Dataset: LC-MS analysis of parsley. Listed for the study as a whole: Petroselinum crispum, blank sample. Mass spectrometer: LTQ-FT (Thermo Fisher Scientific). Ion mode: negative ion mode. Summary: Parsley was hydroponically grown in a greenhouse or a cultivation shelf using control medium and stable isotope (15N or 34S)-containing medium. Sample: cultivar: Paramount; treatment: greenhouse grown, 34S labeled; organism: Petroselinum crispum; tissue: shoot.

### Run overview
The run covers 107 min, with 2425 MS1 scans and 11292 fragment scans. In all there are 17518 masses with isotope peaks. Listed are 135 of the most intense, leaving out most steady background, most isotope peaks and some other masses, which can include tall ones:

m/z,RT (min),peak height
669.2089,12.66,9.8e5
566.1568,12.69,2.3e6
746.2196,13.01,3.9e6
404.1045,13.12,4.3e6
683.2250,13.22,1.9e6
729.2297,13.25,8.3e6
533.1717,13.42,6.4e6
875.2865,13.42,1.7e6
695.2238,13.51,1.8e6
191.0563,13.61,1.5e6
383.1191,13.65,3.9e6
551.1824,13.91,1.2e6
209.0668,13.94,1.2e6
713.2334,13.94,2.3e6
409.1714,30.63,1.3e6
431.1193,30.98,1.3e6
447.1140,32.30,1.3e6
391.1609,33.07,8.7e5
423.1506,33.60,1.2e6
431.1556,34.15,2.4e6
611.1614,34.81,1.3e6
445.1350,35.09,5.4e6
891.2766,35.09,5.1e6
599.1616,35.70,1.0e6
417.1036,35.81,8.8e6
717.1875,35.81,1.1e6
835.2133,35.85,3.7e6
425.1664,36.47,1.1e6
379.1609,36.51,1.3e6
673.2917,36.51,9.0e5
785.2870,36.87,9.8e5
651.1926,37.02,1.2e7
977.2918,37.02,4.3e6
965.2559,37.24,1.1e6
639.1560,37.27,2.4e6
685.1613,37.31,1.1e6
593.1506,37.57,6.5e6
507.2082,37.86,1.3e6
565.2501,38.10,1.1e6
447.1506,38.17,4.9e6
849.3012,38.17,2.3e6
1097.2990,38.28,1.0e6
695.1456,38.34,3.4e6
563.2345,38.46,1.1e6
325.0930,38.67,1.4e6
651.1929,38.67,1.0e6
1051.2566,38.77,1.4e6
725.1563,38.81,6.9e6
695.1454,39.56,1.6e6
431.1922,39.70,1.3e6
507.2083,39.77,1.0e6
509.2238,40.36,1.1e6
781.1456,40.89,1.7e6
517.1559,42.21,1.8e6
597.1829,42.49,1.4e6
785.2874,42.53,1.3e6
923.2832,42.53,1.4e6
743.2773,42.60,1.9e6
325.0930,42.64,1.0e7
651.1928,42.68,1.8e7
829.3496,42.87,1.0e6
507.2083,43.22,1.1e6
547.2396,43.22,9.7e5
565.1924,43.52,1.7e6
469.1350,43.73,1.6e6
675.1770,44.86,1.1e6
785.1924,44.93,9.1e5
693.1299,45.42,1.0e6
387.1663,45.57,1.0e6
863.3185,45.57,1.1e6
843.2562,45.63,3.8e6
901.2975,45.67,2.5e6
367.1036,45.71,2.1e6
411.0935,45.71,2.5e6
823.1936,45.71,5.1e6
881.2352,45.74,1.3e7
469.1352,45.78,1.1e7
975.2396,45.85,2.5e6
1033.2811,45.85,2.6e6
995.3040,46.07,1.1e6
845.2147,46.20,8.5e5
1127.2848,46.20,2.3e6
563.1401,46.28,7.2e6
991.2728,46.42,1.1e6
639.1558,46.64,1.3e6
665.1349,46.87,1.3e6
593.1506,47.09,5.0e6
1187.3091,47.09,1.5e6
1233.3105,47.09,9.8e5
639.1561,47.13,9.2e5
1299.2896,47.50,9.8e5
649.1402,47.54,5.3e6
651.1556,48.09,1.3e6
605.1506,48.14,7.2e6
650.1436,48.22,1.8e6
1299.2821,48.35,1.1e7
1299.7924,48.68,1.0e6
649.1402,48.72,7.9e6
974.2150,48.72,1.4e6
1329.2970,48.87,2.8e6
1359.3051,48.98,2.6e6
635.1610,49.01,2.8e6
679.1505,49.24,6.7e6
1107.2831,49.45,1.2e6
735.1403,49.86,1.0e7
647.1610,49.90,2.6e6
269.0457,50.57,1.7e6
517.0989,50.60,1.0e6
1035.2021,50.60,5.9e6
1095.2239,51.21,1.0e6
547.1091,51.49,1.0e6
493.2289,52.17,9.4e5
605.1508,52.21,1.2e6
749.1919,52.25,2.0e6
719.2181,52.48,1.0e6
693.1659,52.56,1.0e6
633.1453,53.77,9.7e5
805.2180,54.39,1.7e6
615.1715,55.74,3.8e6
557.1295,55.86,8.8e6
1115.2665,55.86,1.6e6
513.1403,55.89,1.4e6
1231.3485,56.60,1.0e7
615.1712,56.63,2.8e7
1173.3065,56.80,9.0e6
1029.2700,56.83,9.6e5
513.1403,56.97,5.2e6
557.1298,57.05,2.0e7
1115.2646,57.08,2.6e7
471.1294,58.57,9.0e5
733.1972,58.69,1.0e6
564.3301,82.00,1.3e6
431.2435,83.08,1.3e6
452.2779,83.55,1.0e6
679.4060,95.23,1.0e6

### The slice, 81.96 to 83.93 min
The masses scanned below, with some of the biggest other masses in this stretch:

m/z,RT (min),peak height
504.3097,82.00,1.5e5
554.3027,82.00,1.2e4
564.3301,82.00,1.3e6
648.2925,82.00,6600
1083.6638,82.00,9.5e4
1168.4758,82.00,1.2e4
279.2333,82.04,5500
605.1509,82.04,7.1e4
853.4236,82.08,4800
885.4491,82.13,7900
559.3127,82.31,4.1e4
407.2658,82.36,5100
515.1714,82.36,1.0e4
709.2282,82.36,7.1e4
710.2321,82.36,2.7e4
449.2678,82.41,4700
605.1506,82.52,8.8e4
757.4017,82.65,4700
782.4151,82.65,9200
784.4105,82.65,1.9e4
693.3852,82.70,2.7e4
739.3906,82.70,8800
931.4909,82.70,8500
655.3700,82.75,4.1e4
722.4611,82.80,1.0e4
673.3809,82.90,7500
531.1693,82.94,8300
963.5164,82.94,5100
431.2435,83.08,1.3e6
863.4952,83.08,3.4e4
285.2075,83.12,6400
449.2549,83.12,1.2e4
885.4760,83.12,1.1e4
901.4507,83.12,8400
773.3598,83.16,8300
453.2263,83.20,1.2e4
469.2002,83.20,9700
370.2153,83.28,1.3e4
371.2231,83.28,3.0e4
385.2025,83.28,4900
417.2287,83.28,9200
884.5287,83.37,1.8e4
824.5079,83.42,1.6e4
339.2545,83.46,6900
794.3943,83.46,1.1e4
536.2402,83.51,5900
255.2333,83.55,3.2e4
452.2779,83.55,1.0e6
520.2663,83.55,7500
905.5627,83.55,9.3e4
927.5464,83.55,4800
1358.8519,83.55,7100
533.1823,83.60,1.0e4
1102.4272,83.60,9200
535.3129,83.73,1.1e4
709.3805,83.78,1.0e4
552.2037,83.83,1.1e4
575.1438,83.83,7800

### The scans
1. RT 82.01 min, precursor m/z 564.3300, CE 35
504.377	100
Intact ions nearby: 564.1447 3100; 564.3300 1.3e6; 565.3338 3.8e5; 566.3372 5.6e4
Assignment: Tentative composition C27H51NO9P-. This ion alone may not settle the call. Much of the strong signal is not assigned to this ion.

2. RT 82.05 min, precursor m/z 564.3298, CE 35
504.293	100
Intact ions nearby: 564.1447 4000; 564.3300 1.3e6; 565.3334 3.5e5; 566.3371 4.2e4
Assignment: Tentative composition C27H51NO9P-. This ion alone may not settle the call. Much of the strong signal is not assigned to this ion.

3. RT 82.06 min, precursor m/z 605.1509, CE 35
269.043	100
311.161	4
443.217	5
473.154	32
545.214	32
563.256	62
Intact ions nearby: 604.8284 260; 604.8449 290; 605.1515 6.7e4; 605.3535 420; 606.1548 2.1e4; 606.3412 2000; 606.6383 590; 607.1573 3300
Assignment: Tentative composition C28H29O15-. Much of the strong signal is not assigned to this ion.

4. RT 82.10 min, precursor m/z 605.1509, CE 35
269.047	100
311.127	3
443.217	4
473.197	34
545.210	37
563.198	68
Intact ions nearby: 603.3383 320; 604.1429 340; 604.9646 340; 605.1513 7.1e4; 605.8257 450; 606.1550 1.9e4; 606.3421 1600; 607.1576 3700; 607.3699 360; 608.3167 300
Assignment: Tentative composition C28H29O15-. Much of the strong signal is not assigned to this ion.

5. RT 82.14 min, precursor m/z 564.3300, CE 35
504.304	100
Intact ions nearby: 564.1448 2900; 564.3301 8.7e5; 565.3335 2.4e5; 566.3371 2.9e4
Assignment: Tentative composition C27H51NO9P-. This ion alone may not settle the call. Much of the strong signal is not assigned to this ion.

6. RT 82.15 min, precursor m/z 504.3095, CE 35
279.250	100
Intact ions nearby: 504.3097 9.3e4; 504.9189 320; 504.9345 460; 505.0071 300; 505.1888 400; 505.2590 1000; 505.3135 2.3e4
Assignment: Composition C25H47NO7P-; not identified further. This scan alone may not settle the call.

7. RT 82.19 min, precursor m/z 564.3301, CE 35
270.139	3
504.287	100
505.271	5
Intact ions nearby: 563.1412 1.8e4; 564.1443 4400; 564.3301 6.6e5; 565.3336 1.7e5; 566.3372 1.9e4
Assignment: Tentative composition C27H51NO9P-. This ion alone may not settle the call.
Peak formulas, by exact mass: 504.287 C25H45O8P-•

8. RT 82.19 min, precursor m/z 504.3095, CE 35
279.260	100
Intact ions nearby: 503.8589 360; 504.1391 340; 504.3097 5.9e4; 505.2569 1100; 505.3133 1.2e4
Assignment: Composition C25H47NO7P-; not identified further. This scan alone may not settle the call.

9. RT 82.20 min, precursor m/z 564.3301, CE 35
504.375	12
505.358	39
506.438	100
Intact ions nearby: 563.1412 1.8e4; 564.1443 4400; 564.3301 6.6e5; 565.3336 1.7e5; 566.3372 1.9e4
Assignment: Tentative composition C27H51NO9P-. This ion alone may not settle the call. Much of the strong signal is not assigned to this ion.

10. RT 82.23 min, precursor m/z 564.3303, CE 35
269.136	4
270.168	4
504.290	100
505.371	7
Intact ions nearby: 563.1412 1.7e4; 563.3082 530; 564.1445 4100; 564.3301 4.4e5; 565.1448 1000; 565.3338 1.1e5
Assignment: Tentative composition C27H51NO9P-. This ion alone may not settle the call.

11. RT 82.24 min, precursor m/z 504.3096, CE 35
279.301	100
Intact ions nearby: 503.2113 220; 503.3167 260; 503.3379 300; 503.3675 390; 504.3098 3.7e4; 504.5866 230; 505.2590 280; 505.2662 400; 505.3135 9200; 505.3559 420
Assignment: Composition C25H47NO7P-; not identified further. This scan alone may not settle the call.

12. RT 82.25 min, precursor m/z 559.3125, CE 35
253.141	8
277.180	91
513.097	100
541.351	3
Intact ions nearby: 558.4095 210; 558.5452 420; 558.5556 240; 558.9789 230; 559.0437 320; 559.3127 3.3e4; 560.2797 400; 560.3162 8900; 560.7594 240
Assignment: Tentative composition C28H47O11-. Much of the strong signal is not assigned to this ion.

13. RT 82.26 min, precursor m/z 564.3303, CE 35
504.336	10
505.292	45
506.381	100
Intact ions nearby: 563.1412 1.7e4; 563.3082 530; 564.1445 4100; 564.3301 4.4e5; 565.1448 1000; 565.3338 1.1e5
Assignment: Tentative composition C27H51NO9P-. This ion alone may not settle the call. Much of the strong signal is not assigned to this ion.

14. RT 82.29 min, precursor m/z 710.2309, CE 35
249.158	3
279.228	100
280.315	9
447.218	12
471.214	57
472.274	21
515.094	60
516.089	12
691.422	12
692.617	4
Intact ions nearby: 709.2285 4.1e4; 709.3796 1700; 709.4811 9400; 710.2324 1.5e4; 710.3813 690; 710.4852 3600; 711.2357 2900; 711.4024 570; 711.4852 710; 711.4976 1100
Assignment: Candidate ion formulas, none certain: C40H35F3N3O4S-, score 0.14. The spectrum may be mixed.

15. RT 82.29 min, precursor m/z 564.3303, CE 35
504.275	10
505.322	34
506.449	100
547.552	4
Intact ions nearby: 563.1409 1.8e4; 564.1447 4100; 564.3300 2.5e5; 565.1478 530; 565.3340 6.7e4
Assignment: Tentative composition C27H51NO9P-. This ion alone may not settle the call. Much of the strong signal is not assigned to this ion.

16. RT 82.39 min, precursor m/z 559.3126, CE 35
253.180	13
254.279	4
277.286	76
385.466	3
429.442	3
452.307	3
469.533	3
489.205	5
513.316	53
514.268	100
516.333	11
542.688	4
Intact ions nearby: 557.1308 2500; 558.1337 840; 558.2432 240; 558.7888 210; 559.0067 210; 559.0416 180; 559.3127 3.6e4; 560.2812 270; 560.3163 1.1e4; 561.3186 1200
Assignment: Tentative composition C28H47O11-. Much of the strong signal is not assigned to this ion.

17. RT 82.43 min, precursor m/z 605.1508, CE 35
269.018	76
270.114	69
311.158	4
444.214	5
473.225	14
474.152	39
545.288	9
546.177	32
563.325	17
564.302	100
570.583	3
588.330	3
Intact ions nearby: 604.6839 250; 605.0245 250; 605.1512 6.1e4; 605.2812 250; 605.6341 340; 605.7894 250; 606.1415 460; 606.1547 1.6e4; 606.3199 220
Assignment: Composition C28H29O15-; not identified further. This scan alone may not settle the call. Much of the strong signal is not assigned to this ion.

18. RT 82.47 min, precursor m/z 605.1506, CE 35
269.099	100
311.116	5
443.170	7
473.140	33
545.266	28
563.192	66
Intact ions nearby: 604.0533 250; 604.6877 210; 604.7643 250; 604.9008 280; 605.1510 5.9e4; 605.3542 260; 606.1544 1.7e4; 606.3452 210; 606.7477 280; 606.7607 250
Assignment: Composition C28H29O15-; not identified further. This scan alone may not settle the call. Much of the strong signal is not assigned to this ion.

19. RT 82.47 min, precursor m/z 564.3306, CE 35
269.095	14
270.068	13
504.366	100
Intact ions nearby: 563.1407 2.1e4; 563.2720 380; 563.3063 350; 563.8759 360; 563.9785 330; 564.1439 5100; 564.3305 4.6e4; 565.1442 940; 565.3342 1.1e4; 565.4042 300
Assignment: Tentative composition C27H51NO9P-. This ion alone may not settle the call. Much of the strong signal is not assigned to this ion.

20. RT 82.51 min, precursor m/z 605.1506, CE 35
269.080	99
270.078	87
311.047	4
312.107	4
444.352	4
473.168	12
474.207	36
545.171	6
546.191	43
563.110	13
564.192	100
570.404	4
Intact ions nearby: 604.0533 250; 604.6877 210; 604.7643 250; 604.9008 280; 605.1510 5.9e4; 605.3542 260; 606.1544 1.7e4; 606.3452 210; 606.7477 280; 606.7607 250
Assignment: Composition C28H29O15-; not identified further. This scan alone may not settle the call. Much of the strong signal is not assigned to this ion.

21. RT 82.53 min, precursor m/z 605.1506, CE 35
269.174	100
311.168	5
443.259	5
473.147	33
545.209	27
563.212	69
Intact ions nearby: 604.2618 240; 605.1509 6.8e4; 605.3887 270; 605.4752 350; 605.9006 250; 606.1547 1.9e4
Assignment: Composition C28H29O15-; not identified further. This scan alone may not settle the call.

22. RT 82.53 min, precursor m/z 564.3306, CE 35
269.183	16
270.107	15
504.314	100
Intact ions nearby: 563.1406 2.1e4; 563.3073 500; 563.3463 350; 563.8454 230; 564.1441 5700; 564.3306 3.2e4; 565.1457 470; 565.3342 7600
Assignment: Tentative composition C27H51NO9P-. This ion alone may not settle the call.

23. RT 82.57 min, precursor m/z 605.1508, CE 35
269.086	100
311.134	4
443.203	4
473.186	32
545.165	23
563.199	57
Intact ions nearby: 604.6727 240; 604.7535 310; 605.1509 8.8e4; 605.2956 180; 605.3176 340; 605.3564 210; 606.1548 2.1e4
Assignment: Composition C28H29O15-; not identified further. This scan alone may not settle the call.

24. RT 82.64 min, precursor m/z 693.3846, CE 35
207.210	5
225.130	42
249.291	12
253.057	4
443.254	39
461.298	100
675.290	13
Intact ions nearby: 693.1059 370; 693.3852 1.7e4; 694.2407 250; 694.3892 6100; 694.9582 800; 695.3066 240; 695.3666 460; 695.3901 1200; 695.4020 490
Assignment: Candidate ion formulas, none certain: C31H58N4O11P-, score 0.25.

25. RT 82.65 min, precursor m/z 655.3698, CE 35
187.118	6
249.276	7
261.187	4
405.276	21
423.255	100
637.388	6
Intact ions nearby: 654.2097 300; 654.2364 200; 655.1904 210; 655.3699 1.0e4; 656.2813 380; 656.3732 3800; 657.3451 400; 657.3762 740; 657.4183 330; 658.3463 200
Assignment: Ion C34H46F3N8O2-; neutral C34H47F3N8O2, RDBE 14; structure open.
Peak formulas, by exact mass: 187.118 C5H14F3N4-

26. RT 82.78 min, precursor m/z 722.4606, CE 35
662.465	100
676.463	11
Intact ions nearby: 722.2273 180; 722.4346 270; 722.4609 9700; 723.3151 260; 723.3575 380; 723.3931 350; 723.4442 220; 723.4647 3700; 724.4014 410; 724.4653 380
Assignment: Tentative composition C36H69NO11P-.

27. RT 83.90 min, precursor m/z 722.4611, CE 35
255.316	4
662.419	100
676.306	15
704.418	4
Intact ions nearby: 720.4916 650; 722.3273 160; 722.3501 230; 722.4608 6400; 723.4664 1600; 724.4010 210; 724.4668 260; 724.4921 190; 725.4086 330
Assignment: Candidate ion formulas, none certain: C36H69NO11P-, score 0.36.

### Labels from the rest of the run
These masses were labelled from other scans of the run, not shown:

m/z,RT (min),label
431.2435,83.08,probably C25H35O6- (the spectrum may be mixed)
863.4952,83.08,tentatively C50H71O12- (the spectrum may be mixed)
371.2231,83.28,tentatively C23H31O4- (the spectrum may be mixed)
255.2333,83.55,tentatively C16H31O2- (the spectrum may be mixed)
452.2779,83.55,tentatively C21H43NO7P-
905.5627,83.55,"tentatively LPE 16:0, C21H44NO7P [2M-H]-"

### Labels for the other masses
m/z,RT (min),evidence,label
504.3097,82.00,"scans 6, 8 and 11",probably C25H47NO7P-
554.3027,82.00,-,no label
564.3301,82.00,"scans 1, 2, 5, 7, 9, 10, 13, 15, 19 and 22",tentatively C27H51NO9P- (the spectrum may be mixed)
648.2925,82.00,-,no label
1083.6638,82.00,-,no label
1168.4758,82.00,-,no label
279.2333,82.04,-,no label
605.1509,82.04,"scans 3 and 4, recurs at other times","tentatively C28H29O15- (the spectrum may be mixed) (perhaps background, or a peak's tail)"
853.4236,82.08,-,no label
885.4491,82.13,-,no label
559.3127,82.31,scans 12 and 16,tentatively C28H47O11- (the spectrum may be mixed)
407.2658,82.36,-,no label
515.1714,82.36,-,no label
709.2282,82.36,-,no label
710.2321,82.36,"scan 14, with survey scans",probably an isotope peak of 709.2282
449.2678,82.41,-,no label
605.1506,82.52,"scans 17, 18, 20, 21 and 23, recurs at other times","probably C28H29O15- (the spectrum may be mixed) (perhaps background, or a peak's tail)"
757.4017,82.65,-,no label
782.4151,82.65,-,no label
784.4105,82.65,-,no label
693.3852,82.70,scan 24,no label
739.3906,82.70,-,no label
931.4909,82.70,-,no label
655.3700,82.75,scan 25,C34H46F3N8O2-
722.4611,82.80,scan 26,tentatively C36H69NO11P-
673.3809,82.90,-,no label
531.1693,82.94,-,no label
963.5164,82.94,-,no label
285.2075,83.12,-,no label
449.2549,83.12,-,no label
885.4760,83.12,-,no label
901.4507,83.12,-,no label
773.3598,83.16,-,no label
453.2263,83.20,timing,probably [M-H+CH3COONa]- of the molecule that gives 371.2231 (tentatively C23H32O4)
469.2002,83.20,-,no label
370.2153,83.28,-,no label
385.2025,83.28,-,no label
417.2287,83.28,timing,probably [M+HCOO]- of the molecule that gives 371.2231 (tentatively C23H32O4)
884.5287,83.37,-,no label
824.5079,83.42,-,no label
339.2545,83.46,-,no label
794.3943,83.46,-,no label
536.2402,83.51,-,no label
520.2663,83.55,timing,probably [M-H+HCOONa]- of the molecule that gives 452.2779 (tentatively C21H44NO7P)
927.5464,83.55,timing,probably [2M+Na-2H]- of the molecule that gives 905.5627 (tentatively LPE 16:0)
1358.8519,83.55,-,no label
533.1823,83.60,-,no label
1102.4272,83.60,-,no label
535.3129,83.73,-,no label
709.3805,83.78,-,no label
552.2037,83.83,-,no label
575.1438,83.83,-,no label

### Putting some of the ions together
- At 83.28 min, 3 masses probably come from one molecule, C23H32O4: 371.2231 [M-H]-, 417.2287 [M+HCOO]- and 453.2263 [M-H+CH3COONa]-.
- At 83.55 min, 2 masses probably come from one molecule, tentatively LPE 16:0 (C21H44NO7P): 905.5627 [2M-H]- and 927.5464 [2M+Na-2H]-.
- At 83.55 min, 2 masses probably come from one molecule, C21H44NO7P: 452.2779 [M-H]- and 520.2663 [M-H+HCOONa]-.